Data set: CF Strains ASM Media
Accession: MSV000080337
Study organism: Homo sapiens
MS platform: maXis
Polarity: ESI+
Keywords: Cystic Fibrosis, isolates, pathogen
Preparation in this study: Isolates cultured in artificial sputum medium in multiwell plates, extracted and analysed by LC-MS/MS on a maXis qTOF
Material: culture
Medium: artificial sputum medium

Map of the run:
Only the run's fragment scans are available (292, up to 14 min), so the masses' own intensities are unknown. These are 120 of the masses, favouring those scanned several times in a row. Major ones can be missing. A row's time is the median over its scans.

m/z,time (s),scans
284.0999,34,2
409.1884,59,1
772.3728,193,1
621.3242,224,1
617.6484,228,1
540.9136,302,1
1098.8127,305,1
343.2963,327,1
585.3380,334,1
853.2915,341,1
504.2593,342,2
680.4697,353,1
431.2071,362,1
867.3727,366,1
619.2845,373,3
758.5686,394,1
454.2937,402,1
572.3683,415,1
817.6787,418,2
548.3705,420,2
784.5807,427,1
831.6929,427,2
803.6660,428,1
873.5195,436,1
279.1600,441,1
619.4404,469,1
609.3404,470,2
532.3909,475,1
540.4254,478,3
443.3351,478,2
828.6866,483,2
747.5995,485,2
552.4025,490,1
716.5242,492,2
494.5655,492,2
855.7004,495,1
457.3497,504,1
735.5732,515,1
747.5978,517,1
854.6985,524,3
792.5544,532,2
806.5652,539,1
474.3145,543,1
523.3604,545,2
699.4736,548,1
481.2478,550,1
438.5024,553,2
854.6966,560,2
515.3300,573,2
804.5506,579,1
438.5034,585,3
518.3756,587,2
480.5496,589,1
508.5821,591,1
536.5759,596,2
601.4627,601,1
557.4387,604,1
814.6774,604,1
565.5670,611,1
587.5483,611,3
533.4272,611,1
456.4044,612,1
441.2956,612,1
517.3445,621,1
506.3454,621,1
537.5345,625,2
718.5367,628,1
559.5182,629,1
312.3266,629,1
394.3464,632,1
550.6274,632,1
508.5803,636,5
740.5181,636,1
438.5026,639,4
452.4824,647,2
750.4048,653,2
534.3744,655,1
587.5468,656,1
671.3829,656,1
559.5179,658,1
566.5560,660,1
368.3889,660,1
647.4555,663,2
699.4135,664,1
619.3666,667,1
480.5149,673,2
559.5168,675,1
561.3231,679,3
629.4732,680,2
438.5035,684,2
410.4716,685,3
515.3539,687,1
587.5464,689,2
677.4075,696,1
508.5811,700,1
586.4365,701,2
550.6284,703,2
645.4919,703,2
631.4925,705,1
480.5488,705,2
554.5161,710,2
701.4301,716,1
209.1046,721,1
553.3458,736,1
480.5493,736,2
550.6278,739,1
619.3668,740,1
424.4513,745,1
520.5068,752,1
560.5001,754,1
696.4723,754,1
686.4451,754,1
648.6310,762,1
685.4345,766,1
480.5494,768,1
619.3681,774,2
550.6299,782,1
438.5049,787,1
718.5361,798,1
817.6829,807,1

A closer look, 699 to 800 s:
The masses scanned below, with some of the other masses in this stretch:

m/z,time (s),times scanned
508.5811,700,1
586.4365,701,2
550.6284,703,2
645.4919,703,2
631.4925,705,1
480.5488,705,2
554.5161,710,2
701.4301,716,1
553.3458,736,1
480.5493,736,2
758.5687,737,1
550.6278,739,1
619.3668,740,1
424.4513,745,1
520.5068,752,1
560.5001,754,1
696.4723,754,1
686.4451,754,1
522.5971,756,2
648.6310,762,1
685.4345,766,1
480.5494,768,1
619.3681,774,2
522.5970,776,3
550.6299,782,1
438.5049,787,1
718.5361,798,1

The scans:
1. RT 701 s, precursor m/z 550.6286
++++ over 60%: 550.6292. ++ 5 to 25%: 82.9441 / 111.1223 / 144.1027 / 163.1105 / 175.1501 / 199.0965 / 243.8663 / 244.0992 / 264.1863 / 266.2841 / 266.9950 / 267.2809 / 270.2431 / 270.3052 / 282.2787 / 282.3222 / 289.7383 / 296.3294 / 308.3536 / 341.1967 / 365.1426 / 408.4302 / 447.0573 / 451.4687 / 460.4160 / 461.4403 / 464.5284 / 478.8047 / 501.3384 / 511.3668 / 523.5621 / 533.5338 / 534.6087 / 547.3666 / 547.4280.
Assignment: Ion formula probably C38H80N+.

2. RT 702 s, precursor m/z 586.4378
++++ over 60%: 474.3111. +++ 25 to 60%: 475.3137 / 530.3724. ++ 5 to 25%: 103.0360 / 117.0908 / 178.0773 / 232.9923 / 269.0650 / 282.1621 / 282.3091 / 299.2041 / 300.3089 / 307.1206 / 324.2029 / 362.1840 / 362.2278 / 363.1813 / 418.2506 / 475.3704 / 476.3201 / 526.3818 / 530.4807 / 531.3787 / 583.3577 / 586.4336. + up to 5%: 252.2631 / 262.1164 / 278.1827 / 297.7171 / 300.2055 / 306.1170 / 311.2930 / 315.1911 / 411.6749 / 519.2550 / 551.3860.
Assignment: Ion formula probably C38H56N3O2+. This scan alone may not settle the call. Confidence 0.88.
Assigned peaks:
117.0908 C6H13O2+
300.2055 C18H26N3O+
307.1206 C22H15N2+
311.2930 C20H39O2+
362.1840 C22H24N3O2+
418.2506 C26H32N3O2+ (loss of C12H24)
474.3111 C30H40N3O2+ (loss of C8H16)
475.3704 C32H47N2O+ (loss of C6H9NO)
526.3818 C35H48N3O+ (loss of C3H8O)
530.3724 C34H48N3O2+ (loss of C4H8)
586.4336 precursor

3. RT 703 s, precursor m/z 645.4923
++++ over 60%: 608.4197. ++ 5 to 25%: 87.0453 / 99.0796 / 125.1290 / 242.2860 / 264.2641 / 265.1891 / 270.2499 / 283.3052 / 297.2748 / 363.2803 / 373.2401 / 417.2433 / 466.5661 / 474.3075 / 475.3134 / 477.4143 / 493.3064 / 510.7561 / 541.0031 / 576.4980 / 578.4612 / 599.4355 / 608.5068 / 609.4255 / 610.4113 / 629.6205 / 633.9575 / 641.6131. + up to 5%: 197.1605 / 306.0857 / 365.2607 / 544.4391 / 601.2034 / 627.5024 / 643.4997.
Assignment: Ion formula probably C35H70N2O6P+. This scan alone may not settle the call. Much of the strong signal is not assigned to this ion.

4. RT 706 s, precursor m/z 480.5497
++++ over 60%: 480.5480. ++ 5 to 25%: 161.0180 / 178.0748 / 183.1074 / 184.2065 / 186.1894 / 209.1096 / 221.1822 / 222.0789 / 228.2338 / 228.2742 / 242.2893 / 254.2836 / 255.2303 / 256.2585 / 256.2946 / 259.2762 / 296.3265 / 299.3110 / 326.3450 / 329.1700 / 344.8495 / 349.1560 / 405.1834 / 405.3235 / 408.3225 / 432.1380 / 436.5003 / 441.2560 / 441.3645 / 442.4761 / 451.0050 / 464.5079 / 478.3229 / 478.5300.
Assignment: Ion formula probably C33H70N+.

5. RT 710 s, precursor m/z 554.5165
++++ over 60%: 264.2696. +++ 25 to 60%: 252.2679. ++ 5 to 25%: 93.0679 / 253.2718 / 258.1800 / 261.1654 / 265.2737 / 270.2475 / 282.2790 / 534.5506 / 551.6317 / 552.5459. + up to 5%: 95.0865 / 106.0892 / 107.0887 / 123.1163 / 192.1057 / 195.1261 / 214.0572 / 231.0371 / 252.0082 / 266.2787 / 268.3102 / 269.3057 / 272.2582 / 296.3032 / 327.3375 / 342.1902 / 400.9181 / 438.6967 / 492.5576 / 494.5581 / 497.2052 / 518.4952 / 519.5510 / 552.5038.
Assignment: Probably Cer 34:1;O3, C34H67NO4, as [M+H]+. Confidence 0.75.
Assigned peaks:
95.0865 C7H11+
123.1163 C9H15+
252.2679 C17H34N+
264.2696 C18H34N+
272.2582 C16H34NO2+
282.2790 C18H36NO+
518.4952 C34H64NO2+ (loss of 2 H2O)

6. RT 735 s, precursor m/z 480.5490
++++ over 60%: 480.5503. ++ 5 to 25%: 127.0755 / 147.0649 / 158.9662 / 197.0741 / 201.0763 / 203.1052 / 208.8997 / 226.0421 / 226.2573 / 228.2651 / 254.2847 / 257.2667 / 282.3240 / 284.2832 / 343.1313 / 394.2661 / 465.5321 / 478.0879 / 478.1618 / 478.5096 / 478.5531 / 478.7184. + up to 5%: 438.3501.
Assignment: Ion formula probably C33H70N+. This scan alone may not settle the call.

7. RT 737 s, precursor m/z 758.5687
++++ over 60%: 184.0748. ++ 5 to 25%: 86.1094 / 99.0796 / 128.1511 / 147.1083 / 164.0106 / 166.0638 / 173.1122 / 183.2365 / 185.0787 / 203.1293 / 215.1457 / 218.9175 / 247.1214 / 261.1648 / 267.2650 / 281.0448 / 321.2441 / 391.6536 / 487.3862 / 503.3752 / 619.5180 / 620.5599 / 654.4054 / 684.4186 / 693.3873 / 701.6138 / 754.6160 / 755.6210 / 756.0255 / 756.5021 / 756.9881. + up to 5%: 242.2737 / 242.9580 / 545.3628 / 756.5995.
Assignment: [M+H]+ of PC 34:2, C42H80NO8P (rule-based lipid annotation). Only the total of carbons and double bonds is known.
Assigned peaks:
99.0796 C6H11O+
164.0106 C4H7NO4P+
203.1293 C10H19O4+
261.1648 C20H21+
321.2441 C20H33O3+
545.3628 C29H54O7P+
620.5599 C39H74NO4+ (loss of C3H7O4P)

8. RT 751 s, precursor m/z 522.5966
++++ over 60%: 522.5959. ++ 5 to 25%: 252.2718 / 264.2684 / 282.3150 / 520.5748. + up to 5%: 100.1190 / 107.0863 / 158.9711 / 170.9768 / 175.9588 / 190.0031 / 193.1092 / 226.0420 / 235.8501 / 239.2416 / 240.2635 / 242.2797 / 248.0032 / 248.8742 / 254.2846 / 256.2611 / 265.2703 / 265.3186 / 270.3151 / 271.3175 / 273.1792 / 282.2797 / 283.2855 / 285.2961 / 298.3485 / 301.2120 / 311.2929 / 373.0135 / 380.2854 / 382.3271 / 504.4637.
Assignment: Ion formula probably C36H76N+.

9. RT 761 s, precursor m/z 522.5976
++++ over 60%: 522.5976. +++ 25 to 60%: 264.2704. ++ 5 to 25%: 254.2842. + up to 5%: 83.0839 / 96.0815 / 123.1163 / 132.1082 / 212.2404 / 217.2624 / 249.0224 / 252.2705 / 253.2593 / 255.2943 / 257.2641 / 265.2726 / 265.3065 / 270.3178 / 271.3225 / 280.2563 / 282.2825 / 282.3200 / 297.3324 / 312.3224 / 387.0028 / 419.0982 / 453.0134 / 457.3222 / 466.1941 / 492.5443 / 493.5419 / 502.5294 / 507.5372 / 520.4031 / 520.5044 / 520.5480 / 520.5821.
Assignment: Ion formula probably C36H76N+.

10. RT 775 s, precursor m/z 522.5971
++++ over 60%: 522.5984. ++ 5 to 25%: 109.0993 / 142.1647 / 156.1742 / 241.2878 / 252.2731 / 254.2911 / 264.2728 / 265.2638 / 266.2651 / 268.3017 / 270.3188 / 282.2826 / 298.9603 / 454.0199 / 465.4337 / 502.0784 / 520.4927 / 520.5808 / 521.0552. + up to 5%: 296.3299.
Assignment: Ion formula probably C36H76N+.

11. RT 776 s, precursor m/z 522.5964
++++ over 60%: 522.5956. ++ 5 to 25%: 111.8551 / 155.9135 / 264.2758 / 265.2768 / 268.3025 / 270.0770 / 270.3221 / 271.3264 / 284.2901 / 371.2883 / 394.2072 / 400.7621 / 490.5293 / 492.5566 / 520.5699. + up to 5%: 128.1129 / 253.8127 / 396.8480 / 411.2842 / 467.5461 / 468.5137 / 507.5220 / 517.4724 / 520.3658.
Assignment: Ion formula probably C36H76N+.

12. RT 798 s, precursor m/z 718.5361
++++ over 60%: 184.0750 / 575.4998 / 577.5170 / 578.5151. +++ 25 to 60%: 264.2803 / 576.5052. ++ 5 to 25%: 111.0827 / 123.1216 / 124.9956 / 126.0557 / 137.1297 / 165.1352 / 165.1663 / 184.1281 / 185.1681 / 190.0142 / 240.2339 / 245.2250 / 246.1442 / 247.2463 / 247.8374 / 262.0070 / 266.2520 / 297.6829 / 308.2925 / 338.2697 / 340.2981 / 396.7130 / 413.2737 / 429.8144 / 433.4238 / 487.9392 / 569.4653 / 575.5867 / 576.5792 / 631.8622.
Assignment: The ion is C39H77NO8P+. Confidence 0.98. Likely class: Glycerophospholipids.
Assigned peaks:
126.0557 C6H8NO2+
240.2339 C15H30NO+
245.2250 C18H29+
308.2925 C20H38NO+
338.2697 C20H36NO3+
340.2981 C24H38N+
577.5170 C37H69O4+ (loss of C2H8NO4P)
578.5151 C36H68NO4+ (loss of C3H9O4P)

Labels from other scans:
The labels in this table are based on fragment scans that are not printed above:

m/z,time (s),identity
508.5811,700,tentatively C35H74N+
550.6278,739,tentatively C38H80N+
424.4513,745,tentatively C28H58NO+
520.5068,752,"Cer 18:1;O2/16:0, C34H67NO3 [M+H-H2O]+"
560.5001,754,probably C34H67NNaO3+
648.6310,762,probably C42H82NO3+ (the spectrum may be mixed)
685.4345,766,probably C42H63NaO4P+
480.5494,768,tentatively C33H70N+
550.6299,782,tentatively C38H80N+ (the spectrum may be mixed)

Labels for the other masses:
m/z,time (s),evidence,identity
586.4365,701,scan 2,tentatively C38H56N3O2+
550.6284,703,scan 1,tentatively C38H80N+
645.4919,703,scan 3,tentatively C35H70N2O6P+ (the spectrum may be mixed)
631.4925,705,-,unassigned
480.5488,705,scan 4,tentatively C33H70N+
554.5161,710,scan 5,"likely Cer 34:1;O3, C34H67NO4 [M+H]+"
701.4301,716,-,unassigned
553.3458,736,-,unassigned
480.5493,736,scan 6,tentatively C33H70N+
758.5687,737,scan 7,"PC 34:2, C42H80NO8P [M+H]+"
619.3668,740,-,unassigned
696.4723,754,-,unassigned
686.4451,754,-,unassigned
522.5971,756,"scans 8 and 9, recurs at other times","tentatively C36H76N+ (perhaps background, or a peak's tail)"
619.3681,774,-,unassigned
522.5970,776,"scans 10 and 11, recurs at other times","tentatively C36H76N+ (perhaps background, or a peak's tail)"
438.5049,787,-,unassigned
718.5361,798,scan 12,C39H77NO8P+